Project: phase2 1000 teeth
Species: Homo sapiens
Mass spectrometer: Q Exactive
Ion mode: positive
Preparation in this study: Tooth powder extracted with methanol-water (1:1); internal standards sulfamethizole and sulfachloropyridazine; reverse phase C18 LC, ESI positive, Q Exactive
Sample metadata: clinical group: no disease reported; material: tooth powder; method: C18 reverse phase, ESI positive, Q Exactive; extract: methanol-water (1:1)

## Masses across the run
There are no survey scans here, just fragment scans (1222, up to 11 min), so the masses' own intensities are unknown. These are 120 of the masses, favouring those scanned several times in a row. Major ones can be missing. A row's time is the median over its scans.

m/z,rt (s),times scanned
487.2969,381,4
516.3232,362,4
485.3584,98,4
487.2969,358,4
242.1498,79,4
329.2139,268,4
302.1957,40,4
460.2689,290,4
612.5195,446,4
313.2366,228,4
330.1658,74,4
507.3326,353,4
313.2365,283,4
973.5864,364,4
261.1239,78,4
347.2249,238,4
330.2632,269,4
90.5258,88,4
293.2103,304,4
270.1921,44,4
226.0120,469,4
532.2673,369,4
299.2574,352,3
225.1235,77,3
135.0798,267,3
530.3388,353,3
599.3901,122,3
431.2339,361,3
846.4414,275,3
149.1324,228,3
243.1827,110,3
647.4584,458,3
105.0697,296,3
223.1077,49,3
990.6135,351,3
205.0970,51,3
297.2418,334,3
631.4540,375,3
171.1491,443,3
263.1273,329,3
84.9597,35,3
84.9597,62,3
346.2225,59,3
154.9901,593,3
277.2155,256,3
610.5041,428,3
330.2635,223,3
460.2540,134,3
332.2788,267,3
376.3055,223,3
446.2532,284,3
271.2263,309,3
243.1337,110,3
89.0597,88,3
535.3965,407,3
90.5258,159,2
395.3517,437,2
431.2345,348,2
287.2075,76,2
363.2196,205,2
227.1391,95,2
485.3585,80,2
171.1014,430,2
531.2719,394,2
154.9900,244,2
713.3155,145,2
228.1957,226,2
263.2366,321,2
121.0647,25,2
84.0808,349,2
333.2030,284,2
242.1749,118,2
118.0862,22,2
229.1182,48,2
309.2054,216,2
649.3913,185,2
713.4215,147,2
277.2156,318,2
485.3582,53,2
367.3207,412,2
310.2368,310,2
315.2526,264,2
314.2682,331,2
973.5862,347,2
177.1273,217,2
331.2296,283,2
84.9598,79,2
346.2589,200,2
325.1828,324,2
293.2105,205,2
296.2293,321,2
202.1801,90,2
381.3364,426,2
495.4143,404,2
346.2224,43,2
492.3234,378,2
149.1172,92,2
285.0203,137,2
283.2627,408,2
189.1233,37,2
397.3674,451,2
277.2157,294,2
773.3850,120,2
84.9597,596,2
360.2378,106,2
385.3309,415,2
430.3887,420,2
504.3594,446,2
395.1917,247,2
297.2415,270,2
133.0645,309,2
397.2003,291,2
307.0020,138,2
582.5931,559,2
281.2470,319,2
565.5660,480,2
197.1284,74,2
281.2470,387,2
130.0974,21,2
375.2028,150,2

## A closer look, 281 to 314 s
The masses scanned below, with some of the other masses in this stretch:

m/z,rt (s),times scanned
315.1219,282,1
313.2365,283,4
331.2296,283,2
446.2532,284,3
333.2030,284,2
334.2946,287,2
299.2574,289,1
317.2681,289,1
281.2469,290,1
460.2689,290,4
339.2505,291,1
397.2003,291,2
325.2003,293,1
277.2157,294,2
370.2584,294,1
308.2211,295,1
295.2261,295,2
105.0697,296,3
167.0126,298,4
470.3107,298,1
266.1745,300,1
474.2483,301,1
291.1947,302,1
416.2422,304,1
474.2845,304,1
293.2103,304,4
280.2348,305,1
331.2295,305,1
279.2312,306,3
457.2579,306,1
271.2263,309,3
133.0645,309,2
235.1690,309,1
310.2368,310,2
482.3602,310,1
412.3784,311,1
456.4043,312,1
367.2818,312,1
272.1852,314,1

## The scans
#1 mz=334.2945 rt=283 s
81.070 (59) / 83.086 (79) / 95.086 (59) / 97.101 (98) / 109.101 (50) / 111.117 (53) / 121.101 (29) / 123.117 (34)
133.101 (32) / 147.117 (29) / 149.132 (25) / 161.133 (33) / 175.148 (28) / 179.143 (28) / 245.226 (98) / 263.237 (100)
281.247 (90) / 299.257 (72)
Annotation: Likely 9,10-Dihydroxystearic acid, CCCCCCCCC(O)C(O)CCCCCCCC(=O)O or a close isomer (C18H36O4, [M+NH4]+). (p = 0.88). Class: Fatty Acyls.
Fragment ions: 81.070 C6H9+; 83.086 C6H11+; 95.086 C7H11+; 97.101 C7H13+; 109.101 C8H13+; 111.117 C8H15+; 121.101 C9H13+; 123.117 C9H15+; 133.101 C10H13+; 147.117 C11H15+; 149.132 C11H17+; 161.133 C12H17+; 175.148 C13H19+; 179.143 C12H19O+; 245.226 C18H29+; 263.237 C18H31O+; 281.247 C18H33O2+ (loss of 2 H2O + NH3); 299.257 C18H35O3+ (loss of H2O + NH3)
Chance of each structure for C18H36O4 [M+NH4]+: 47% 9,10-Dihydroxystearic acid, CCCCCCCCC(O)C(O)CCCCCCCC(=O)O; 5% 9,18-dihydroxyoctadecanoic acid, O=C(O)CCCCCCCC(O)CCCCCCCCCO; 4% 10,11-dihydroxy stearic acid, CCCCCCCC(O)C(O)CCCCCCCCC(=O)O; 4% 10,18-dihydroxyoctadecanoic acid, O=C(O)CCCCCCCCC(O)CCCCCCCCO; 3% 8,10-dihydroxyoctadecanoic acid, CCCCCCCCC(O)CC(O)CCCCCCC(=O)O; 37% none of these

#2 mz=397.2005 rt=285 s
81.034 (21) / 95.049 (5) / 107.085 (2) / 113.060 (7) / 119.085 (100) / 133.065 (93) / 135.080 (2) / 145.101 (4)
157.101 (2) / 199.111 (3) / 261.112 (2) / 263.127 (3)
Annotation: The ion is C24H29O5+. A better scan would help confirm this. (p = 0.92).
Fragment ions: 81.034 C5H5O+; 95.049 C6H7O+; 113.060 C6H9O2+; 119.085 C9H11+; 133.065 C9H9O+
Chance of each structure for C24H30O6 [M+H-H2O]+: 17% Dimethyldibenzylidene sorbitol, Cc1ccc(C2OC3COC(c4ccc(C)c(C)c4)OC3C(C(O)CO)O2)cc1C; 6% Cc1ccc(C)c(C2OC3COC(c4cc(C)ccc4C)OC3C(C(O)CO)O2)c1; 77% none of these

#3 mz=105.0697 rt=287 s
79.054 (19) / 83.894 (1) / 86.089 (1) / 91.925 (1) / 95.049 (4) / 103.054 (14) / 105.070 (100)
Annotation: The ion is C8H9+. (p = 1.00).
Fragment ions: 79.054 C6H7+ (loss of C2H2); 105.070 precursor

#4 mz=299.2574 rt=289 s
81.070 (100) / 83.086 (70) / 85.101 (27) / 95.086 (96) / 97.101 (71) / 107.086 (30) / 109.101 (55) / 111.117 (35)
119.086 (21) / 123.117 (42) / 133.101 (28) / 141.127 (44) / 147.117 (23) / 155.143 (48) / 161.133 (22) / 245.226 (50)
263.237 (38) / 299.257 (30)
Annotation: Comes out with scan 1, and the two masses fit one molecule, C18H36O4, as [M+NH4]+ there and [M+H-H2O]+ here. That would make the ion C18H35O3+.
Fragment ions: 81.070 C6H9+; 83.086 C6H11+; 85.101 C6H13+; 95.086 C7H11+; 97.101 C7H13+; 107.086 C8H11+; 109.101 C8H13+ (loss of C10H22O3); 111.117 C8H15+ (loss of C10H20O3); 119.086 C9H11+; 123.117 C9H15+ (loss of C9H20O3); 133.101 C10H13+; 141.127 C9H17O+ (loss of C9H18O2); 147.117 C11H15+; 155.143 C10H19O+ (loss of C8H16O2); 161.133 C12H17+; 245.226 C18H29+ (loss of 3 H2O); 263.237 C18H31O+ (loss of 2 H2O); 299.257 precursor

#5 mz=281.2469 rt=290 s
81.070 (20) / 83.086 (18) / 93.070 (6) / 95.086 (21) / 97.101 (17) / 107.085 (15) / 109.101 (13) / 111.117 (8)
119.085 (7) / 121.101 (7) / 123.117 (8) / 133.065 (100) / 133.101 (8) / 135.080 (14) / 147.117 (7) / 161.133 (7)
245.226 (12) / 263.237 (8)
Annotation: Comes out with scan 1, and the two masses fit one molecule, C18H36O4, as [M+NH4]+ there and [M+H-2H2O]+ here. The ion is then C18H33O2+.
Fragment ions: 81.070 C6H9+; 83.086 C6H11+ (loss of C12H22O2); 93.070 C7H9+ (loss of C11H24O2); 95.086 C7H11+ (loss of C11H22O2); 97.101 C7H13+ (loss of C11H20O2); 107.085 C8H11+ (loss of C10H22O2); 109.101 C8H13+ (loss of C10H20O2); 111.117 C8H15+ (loss of C10H18O2); 119.085 C9H11+; 121.101 C9H13+ (loss of C9H20O2); 123.117 C9H15+ (loss of C9H18O2); 133.101 C10H13+; 135.080 C9H11O+; 147.117 C11H15+; 245.226 C18H29+ (loss of 2 H2O); 263.237 C18H31O+ (loss of H2O)

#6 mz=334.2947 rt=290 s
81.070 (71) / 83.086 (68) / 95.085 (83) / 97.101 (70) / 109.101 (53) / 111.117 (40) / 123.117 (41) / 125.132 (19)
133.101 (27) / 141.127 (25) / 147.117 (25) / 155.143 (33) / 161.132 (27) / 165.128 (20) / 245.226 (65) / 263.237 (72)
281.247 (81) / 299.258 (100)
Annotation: Likely formula C18H36O4 ([M+NH4]+, ion C18H40NO4+). (p = 1.00). Class: Fatty Acyls.
Fragment ions: 81.070 C6H9+; 83.086 C6H11+; 95.085 C7H11+; 97.101 C7H13+; 109.101 C8H13+; 111.117 C8H15+; 123.117 C9H15+; 125.132 C9H17+; 133.101 C10H13+; 141.127 C9H17O+; 147.117 C11H15+; 155.143 C10H19O+; 161.132 C12H17+; 165.128 C11H17O+; 245.226 C18H29+; 263.237 C18H31O+; 281.247 C18H33O2+ (loss of 2 H2O + NH3); 299.258 C18H35O3+ (loss of H2O + NH3)
Chance of each structure for C18H36O4 [M+NH4]+: 8% 9,10-Dihydroxystearic acid, CCCCCCCCC(O)C(O)CCCCCCCC(=O)O; 7% 9,18-dihydroxyoctadecanoic acid, O=C(O)CCCCCCCC(O)CCCCCCCCCO; 6% 10,18-dihydroxyoctadecanoic acid, O=C(O)CCCCCCCCC(O)CCCCCCCCO; 79% none of these

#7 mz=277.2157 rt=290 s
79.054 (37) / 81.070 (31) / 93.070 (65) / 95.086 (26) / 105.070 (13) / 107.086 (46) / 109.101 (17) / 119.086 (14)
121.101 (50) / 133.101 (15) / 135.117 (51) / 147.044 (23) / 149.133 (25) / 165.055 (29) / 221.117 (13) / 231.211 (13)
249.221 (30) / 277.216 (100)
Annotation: The ion is C18H29O2+. (p = 1.00).
Fragment ions: 79.054 C6H7+ (loss of C12H22O2); 81.070 C6H9+ (loss of C12H20O2); 93.070 C7H9+ (loss of C11H20O2); 95.086 C7H11+ (loss of C11H18O2); 105.070 C8H9+ (loss of C10H20O2); 107.086 C8H11+ (loss of C10H18O2); 109.101 C8H13+ (loss of C10H16O2); 119.086 C9H11+ (loss of C9H18O2); 121.101 C9H13+ (loss of C9H16O2); 133.101 C10H13+ (loss of C8H16O2); 135.117 C10H15+ (loss of C8H14O2); 149.133 C11H17+ (loss of C7H12O2); 231.211 C17H27+ (loss of CH2O2); 249.221 C17H29O+ (loss of CO); 277.216 precursor

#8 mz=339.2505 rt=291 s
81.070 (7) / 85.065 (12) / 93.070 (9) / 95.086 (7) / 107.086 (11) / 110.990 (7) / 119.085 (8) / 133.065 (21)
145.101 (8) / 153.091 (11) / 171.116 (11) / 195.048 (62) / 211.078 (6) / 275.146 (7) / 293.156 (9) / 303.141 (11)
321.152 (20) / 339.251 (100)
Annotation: Comes out with scan 1, and the two masses fit one molecule, C18H36O4, as [M+NH4]+ there and [M+Na]+ here. So this ion is probably C18H36NaO4+.

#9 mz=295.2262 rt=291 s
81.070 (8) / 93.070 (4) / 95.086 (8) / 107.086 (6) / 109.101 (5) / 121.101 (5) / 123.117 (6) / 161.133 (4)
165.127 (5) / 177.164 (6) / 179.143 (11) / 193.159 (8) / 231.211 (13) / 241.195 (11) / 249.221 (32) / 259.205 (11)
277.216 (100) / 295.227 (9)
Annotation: The ion is C18H31O3+. (p = 1.00).
Fragment ions: 81.070 C6H9+; 93.070 C7H9+; 95.086 C7H11+; 107.086 C8H11+ (loss of C10H20O3); 109.101 C8H13+ (loss of C10H18O3); 121.101 C9H13+ (loss of C9H18O3); 123.117 C9H15+ (loss of C9H16O3); 161.133 C12H17+ (loss of C6H14O3); 165.127 C11H17O+ (loss of C7H14O2); 177.164 C13H21+ (loss of C5H10O3); 179.143 C12H19O+ (loss of C6H12O2); 193.159 C13H21O+ (loss of C5H10O2); 231.211 C17H27+ (loss of CH2O2 + H2O); 241.195 C18H25+ (loss of 3 H2O); 249.221 C17H29O+ (loss of CH2O2); 259.205 C18H27O+ (loss of 2 H2O); 277.216 C18H29O2+ (loss of H2O); 295.227 precursor

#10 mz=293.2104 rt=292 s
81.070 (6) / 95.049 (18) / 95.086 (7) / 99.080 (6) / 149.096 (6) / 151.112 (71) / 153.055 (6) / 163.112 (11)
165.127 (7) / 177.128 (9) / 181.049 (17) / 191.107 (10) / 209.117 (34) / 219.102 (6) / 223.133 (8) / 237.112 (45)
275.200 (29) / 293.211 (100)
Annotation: The ion is C18H29O3+. (p = 0.95).
Fragment ions: 81.070 C6H9+; 95.049 C6H7O+ (loss of C12H22O2); 95.086 C7H11+ (loss of C11H18O3); 99.080 C6H11O+ (loss of C12H18O2); 149.096 C10H13O+ (loss of C8H16O2); 151.112 C10H15O+ (loss of C8H14O2); 153.055 C8H9O3+ (loss of C10H20); 163.112 C11H15O+ (loss of C7H14O2); 165.127 C11H17O+ (loss of C7H12O2); 177.128 C12H17O+ (loss of C6H12O2); 191.107 C12H15O2+ (loss of C6H14O); 209.117 C12H17O3+ (loss of C6H12); 223.133 C13H19O3+ (loss of C5H10); 275.200 C18H27O2+ (loss of H2O); 293.211 precursor

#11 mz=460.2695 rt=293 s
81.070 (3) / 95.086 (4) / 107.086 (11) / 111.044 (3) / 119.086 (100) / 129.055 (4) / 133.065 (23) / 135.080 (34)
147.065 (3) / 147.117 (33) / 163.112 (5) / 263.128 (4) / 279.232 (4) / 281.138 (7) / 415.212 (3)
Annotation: Tentative composition C26H38NO6+. A better scan would help confirm this. (p = 0.79).
Fragment ions: 107.086 C8H11+; 119.086 C9H11+; 133.065 C9H9O+; 135.080 C9H11O+; 147.117 C11H15+; 163.112 C11H15O+; 281.138 C15H21O5+ (loss of C11H17NO)

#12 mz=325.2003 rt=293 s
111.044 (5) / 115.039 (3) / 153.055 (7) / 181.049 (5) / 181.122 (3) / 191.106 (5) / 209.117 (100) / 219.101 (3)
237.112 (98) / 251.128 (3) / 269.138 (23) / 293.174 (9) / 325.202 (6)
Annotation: Tentative composition C18H29O5+. (p = 0.84).
Fragment ions: 111.044 C6H7O2+; 153.055 C8H9O3+ (loss of C10H20O2); 181.049 C9H9O4+ (loss of C9H20O); 191.106 C12H15O2+ (loss of C6H14O3); 209.117 C12H17O3+ (loss of C6H12O2); 237.112 C13H17O4+ (loss of C5H12O); 269.138 C14H21O5+ (loss of C4H8); 293.174 C17H25O4+ (loss of CH4O); 325.202 precursor

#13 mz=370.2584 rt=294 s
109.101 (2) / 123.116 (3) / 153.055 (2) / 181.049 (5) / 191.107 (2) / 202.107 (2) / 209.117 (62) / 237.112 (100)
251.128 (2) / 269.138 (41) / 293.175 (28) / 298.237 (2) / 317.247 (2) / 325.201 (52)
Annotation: Tentative composition C20H36NO5+. (p = 0.58).
Fragment ions: 181.049 C9H9O4+; 209.117 C12H17O3+ (loss of C8H19NO2); 269.138 C14H21O5+ (loss of C6H15N); 293.175 C17H25O4+; 325.201 C18H29O5+ (loss of C2H7N)

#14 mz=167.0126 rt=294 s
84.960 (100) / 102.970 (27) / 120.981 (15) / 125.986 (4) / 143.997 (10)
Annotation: Reads as inorganic or metal-containing ion. (p = 0.80)

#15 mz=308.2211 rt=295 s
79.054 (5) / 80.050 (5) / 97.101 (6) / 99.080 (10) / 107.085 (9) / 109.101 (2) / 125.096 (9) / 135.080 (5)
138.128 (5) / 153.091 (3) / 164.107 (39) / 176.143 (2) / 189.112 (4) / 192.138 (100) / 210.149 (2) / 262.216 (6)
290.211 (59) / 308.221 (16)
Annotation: The ion is C18H30NO3+. (p = 1.00).
Fragment ions: 79.054 C6H7+; 80.050 C5H6N+; 97.101 C7H13+; 99.080 C6H11O+; 107.085 C8H11+; 125.096 C8H13O+ (loss of C10H17NO2); 135.080 C9H11O+ (loss of C9H19NO2); 138.128 C9H16N+ (loss of C9H14O3); 164.107 C10H14NO+ (loss of C8H16O2); 192.138 C12H18NO+ (loss of C6H12O2); 262.216 C17H28NO+ (loss of CH2O2); 290.211 C18H28NO2+ (loss of H2O); 308.221 precursor

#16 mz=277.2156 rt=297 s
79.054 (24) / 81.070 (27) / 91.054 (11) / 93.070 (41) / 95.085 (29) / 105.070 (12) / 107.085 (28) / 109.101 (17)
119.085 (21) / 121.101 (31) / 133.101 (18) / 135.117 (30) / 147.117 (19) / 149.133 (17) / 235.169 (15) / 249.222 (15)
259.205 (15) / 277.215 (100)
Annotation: The ion is C18H29O2+. (p = 1.00).
Fragment ions: 79.054 C6H7+ (loss of C12H22O2); 81.070 C6H9+ (loss of C12H20O2); 91.054 C7H7+ (loss of C11H22O2); 93.070 C7H9+ (loss of C11H20O2); 95.085 C7H11+ (loss of C11H18O2); 105.070 C8H9+ (loss of C10H20O2); 107.085 C8H11+ (loss of C10H18O2); 109.101 C8H13+ (loss of C10H16O2); 119.085 C9H11+ (loss of C9H18O2); 121.101 C9H13+ (loss of C9H16O2); 133.101 C10H13+ (loss of C8H16O2); 135.117 C10H15+ (loss of C8H14O2); 147.117 C11H15+ (loss of C7H14O2); 149.133 C11H17+ (loss of C7H12O2); 235.169 C15H23O2+ (loss of C3H6); 249.222 C17H29O+ (loss of CO); 259.205 C18H27O+ (loss of H2O); 277.215 precursor

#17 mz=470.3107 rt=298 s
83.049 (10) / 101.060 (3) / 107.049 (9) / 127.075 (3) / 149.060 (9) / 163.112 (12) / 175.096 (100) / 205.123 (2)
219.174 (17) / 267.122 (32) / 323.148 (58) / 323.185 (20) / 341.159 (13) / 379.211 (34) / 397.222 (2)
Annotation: Likely formula C25H40O7 ([M+NH4]+, ion C25H44NO7+). (p = 0.84).
Fragment ions: 83.049 C5H7O+; 107.049 C7H7O+; 149.060 C9H9O2+; 163.112 C11H15O+; 175.096 C8H15O4+; 219.174 C15H23O+; 267.122 C14H19O5+; 323.185 C18H27O5+ (loss of C7H17NO2); 341.159 C17H25O7+ (loss of C8H19N)
Chance of each structure for C25H40O7 [M+NH4]+: 20% CCC(=O)OCC(CO)(CO)COC(=O)CCc1cc(C(C)(C)C)c(O)c(C(C)(C)C)c1 (in silico); 80% none of these

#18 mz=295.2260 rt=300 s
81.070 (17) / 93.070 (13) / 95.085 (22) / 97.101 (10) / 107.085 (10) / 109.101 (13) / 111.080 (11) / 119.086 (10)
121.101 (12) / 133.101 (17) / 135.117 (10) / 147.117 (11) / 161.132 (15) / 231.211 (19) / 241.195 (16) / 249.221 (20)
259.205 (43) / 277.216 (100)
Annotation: Likely formula C18H30O3 ([M+H]+, ion C18H31O3+). (p = 0.86).
Fragment ions: 81.070 C6H9+; 93.070 C7H9+; 95.085 C7H11+; 97.101 C7H13+ (loss of C11H18O3); 107.085 C8H11+ (loss of C10H20O3); 109.101 C8H13+ (loss of C10H18O3); 111.080 C7H11O+ (loss of C11H20O2); 119.086 C9H11+ (loss of C9H20O3); 121.101 C9H13+ (loss of C9H18O3); 133.101 C10H13+ (loss of C8H18O3); 135.117 C10H15+ (loss of C8H16O3); 147.117 C11H15+ (loss of C7H16O3); 161.132 C12H17+ (loss of C6H14O3); 231.211 C17H27+ (loss of CH2O2 + H2O); 241.195 C18H25+ (loss of 3 H2O); 249.221 C17H29O+ (loss of CH2O2); 259.205 C18H27O+ (loss of 2 H2O); 277.216 C18H29O2+ (loss of H2O)
Chance of each structure for C18H30O3 [M+H]+: 8% 13-(3-oxocyclopenten-1-yl)tridecanoic acid, O=C(O)CCCCCCCCCCCCC1=CC(=O)CC1; 4% CCCCCC1=C(CCCCCCCC(=O)O)CCC1=O (in silico); 4% 8-((1R,5S)-2-oxo-5-pentylcyclopent-3-en-1-yl)octanoic acid, CCCCCC1C=CC(=O)C1CCCCCCCC(=O)O; 84% none of these

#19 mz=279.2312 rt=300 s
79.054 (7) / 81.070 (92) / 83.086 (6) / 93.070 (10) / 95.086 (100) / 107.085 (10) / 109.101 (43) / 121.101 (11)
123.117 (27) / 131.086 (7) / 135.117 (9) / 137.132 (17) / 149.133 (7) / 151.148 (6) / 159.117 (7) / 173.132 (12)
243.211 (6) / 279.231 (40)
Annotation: FA 18:3, C18H30O2, [M+H]+ (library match). Belongs to fatty acid.
Fragment ions: 79.054 C6H7+; 81.070 C6H9+ (loss of C12H22O2); 83.086 C6H11+ (loss of C12H20O2); 93.070 C7H9+ (loss of C11H22O2); 95.086 C7H11+ (loss of C11H20O2); 107.085 C8H11+ (loss of C10H20O2); 109.101 C8H13+ (loss of C10H18O2); 121.101 C9H13+ (loss of C9H18O2); 123.117 C9H15+ (loss of C9H16O2); 131.086 C10H11+; 135.117 C10H15+ (loss of C8H16O2); 137.132 C10H17+ (loss of C8H14O2); 149.133 C11H17+ (loss of C7H14O2); 151.148 C11H19+ (loss of C7H12O2); 243.211 C18H27+ (loss of 2 H2O); 279.231 precursor

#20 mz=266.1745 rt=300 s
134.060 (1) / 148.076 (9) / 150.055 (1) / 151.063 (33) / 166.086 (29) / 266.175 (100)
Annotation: Likely formula C15H23NO3 ([M+H]+, ion C15H24NO3+). (p = 1.00). Class: Benzene and substituted derivatives.
Fragment ions: 148.076 C9H10NO+ (loss of C6H14O2); 151.063 C8H9NO2+•; 166.086 C9H12NO2+ (loss of C6H12O); 266.175 precursor
Chance of each structure for C15H23NO3 [M+H]+: 46% 2-butoxyethyl 4-(dimethylamino)benzoate, CCCCOCCOC(=O)c1ccc(N(C)C)cc1; 23% 6-hydroxyhexyl 4-(dimethylamino)benzoate, CN(C)c1ccc(C(=O)OCCCCCCO)cc1; 31% none of these

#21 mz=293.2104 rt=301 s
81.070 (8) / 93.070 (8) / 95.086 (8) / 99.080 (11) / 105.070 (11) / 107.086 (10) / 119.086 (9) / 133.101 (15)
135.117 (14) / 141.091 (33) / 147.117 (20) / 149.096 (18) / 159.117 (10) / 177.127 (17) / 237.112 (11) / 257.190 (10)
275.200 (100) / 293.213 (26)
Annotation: The ion is C18H29O3+. (p = 1.00). Class: Fatty Acyls.
Fragment ions: 81.070 C6H9+; 93.070 C7H9+; 95.086 C7H11+ (loss of C11H18O3); 99.080 C6H11O+ (loss of C12H18O2); 105.070 C8H9+ (loss of C10H20O3); 107.086 C8H11+ (loss of C10H18O3); 119.086 C9H11+ (loss of C9H18O3); 133.101 C10H13+ (loss of C8H16O3); 135.117 C10H15+ (loss of C8H14O3); 141.091 C8H13O2+ (loss of C10H16O); 147.117 C11H15+ (loss of C7H14O3); 149.096 C10H13O+ (loss of C8H16O2); 159.117 C12H15+ (loss of C6H14O3); 177.127 C12H17O+ (loss of C6H12O2); 257.190 C18H25O+ (loss of 2 H2O); 275.200 C18H27O2+ (loss of H2O); 293.213 precursor

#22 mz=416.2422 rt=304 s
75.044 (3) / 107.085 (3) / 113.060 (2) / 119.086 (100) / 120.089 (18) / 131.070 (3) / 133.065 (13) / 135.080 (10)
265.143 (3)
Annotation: Likely formula C24H30O5 ([M+NH4]+, ion C24H34NO5+). A better scan would help confirm this. (p = 0.89).
Fragment ions: 119.086 C9H11+; 133.065 C9H9O+; 135.080 C9H11O+

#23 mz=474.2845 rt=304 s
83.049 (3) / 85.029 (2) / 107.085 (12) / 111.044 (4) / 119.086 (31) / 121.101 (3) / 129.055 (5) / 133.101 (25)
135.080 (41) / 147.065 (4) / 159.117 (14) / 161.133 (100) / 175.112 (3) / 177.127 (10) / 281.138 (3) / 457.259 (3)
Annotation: Likely formula C27H36O6 ([M+NH4]+, ion C27H40NO6+). (p = 0.82).
Fragment ions: 107.085 C8H11+; 119.086 C9H11+; 129.055 C6H9O3+; 133.101 C10H13+; 135.080 C9H11O+; 159.117 C12H15+; 161.133 C12H17+; 177.127 C12H17O+

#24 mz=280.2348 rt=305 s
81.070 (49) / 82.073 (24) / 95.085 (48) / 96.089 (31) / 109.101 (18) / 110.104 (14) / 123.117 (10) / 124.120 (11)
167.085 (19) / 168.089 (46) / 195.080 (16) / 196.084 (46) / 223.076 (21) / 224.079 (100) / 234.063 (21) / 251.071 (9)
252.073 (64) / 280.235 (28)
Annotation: The ion is C18H31O2+. The selected precursor is its M+1 isotope peak.

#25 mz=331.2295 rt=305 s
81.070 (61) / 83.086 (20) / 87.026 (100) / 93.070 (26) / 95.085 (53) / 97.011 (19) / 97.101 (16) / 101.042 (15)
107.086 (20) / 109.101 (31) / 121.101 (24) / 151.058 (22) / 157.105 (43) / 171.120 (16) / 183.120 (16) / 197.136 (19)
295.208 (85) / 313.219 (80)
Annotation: Losses from the precursor: H2O to 313.219, 2 H2O to 295.208. Ranked ion formulas (unconfirmed): C18H35O3S+, score 0.73. Under C18H35O3S+: assigned product ions: 313.219 C18H33O2S+, 295.208 C18H31OS+, 197.136 C12H21S+, 183.120 C11H19S+, 171.120 C10H19S+, 157.105 C9H17S+, 151.058 C9H11S+, 121.101 C9H13+, 109.101 C8H13+, 107.086 C8H11+, 101.042 C5H9S+, 97.101 C7H13+, 97.011 C5H5S+, 95.085 C7H11+, 93.070 C7H9+, 87.026 C4H7S+, 83.086 C6H11+, 81.070 C6H9+. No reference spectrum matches. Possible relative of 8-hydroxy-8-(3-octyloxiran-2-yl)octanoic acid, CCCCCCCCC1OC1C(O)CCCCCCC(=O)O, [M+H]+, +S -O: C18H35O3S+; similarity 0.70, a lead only.

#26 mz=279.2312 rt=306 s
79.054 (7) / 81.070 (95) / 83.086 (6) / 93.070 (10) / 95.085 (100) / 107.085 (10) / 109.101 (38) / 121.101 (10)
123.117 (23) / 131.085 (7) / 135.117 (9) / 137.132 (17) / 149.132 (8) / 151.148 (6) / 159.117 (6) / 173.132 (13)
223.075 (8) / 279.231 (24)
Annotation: C18H30O2, seen as [M+H]+: FA 18:3.
Fragment ions: 79.054 C6H7+; 81.070 C6H9+ (loss of C12H22O2); 83.086 C6H11+ (loss of C12H20O2); 93.070 C7H9+ (loss of C11H22O2); 95.085 C7H11+ (loss of C11H20O2); 107.085 C8H11+ (loss of C10H20O2); 109.101 C8H13+ (loss of C10H18O2); 121.101 C9H13+ (loss of C9H18O2); 123.117 C9H15+ (loss of C9H16O2); 131.085 C10H11+; 135.117 C10H15+ (loss of C8H16O2); 137.132 C10H17+ (loss of C8H14O2); 149.132 C11H17+ (loss of C7H14O2); 151.148 C11H19+ (loss of C7H12O2); 279.231 precursor

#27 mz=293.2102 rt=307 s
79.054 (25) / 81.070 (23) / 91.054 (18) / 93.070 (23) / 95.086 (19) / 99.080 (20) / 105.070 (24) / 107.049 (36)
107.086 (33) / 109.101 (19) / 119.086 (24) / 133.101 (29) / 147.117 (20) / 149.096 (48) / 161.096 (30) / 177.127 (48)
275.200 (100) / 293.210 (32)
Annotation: The ion is C18H29O3+. (p = 1.00).
Fragment ions: 79.054 C6H7+; 81.070 C6H9+; 91.054 C7H7+; 93.070 C7H9+; 95.086 C7H11+ (loss of C11H18O3); 99.080 C6H11O+ (loss of C12H18O2); 105.070 C8H9+ (loss of C10H20O3); 107.049 C7H7O+ (loss of C11H22O2); 107.086 C8H11+ (loss of C10H18O3); 109.101 C8H13+ (loss of C10H16O3); 119.086 C9H11+ (loss of C9H18O3); 133.101 C10H13+ (loss of C8H16O3); 147.117 C11H15+ (loss of C7H14O3); 149.096 C10H13O+ (loss of C8H16O2); 161.096 C11H13O+ (loss of C7H16O2); 177.127 C12H17O+ (loss of C6H12O2); 275.200 C18H27O2+ (loss of H2O); 293.210 precursor

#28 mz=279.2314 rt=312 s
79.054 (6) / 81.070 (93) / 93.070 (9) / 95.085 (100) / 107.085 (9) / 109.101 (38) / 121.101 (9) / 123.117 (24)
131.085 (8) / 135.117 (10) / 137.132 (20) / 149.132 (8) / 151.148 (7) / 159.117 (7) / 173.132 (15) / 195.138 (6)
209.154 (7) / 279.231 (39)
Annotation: C18H30O2, seen as [M+H]+: FA 18:3.
Fragment ions: 79.054 C6H7+; 81.070 C6H9+ (loss of C12H22O2); 93.070 C7H9+ (loss of C11H22O2); 95.085 C7H11+ (loss of C11H20O2); 107.085 C8H11+ (loss of C10H20O2); 109.101 C8H13+ (loss of C10H18O2); 121.101 C9H13+ (loss of C9H18O2); 123.117 C9H15+ (loss of C9H16O2); 131.085 C10H11+; 135.117 C10H15+ (loss of C8H16O2); 137.132 C10H17+ (loss of C8H14O2); 149.132 C11H17+ (loss of C7H14O2); 151.148 C11H19+ (loss of C7H12O2); 195.138 C12H19O2+ (loss of C6H12); 209.154 C13H21O2+ (loss of C5H10); 279.231 precursor

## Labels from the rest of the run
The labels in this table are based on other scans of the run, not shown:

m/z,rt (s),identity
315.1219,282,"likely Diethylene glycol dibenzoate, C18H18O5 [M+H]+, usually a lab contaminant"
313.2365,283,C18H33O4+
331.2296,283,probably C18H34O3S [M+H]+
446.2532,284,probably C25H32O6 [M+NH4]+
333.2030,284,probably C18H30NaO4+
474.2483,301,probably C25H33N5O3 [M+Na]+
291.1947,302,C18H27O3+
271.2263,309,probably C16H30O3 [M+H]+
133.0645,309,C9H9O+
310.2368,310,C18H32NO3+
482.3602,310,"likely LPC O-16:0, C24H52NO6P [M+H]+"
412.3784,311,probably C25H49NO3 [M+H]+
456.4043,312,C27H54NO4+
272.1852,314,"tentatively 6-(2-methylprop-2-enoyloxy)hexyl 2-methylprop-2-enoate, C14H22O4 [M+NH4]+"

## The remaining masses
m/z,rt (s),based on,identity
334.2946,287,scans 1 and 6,"likely 9,10-Dihydroxystearic acid or an isomer, C18H36O4 [M+NH4]+"
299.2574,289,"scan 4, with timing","probably [M+H-H2O]+ of the molecule that gives 334.2946 (likely 9,10-Dihydroxystearic acid or an isomer)"
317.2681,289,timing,"probably [M+H]+ of the molecule that gives 334.2946 (likely 9,10-Dihydroxystearic acid or an isomer)"
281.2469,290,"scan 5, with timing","probably [M+H-2H2O]+ of the molecule that gives 334.2946 (likely 9,10-Dihydroxystearic acid or an isomer)"
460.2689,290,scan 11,tentatively C26H38NO6+
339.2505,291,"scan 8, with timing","probably [M+Na]+ of the molecule that gives 334.2946 (likely 9,10-Dihydroxystearic acid or an isomer)"
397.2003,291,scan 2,probably C24H29O5+
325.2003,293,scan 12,tentatively C18H29O5+
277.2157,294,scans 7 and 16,C18H29O2+
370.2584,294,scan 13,tentatively C20H36NO5+
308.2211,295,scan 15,C18H30NO3+
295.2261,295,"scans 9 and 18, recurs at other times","probably C18H30O3 [M+H]+ (perhaps background, or a peak's tail)"
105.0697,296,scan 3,C8H9+
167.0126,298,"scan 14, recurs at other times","probably an inorganic or metal-containing ion (perhaps background, or a peak's tail)"
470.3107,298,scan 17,probably C25H40O7 [M+NH4]+
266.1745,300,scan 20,probably C15H23NO3 [M+H]+
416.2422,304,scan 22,probably C24H30O5 [M+NH4]+
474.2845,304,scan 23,probably C27H36O6 [M+NH4]+
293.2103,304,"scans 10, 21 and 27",C18H29O3+
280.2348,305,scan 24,perhaps an isotope peak of C18H31O2+
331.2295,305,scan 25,not assigned
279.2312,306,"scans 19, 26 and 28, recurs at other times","putatively FA 18:3, C18H30O2 [M+H]+ (perhaps background, or a peak's tail)"
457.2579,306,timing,probably [M+H]+ of the molecule that gives 474.2845 (C27H36O6)
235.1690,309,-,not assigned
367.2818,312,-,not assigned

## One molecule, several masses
- At 287 s, 5 masses probably come from one molecule, likely 9,10-Dihydroxystearic acid or an isomer (C18H36O4): 334.2946 [M+NH4]+, 317.2681 [M+H]+, 339.2505 [M+Na]+, 299.2574 [M+H-H2O]+ and 281.2469 [M+H-2H2O]+.
- At 304 s, 2 masses probably come from one molecule, C27H36O6: 474.2845 [M+NH4]+ and 457.2579 [M+H]+.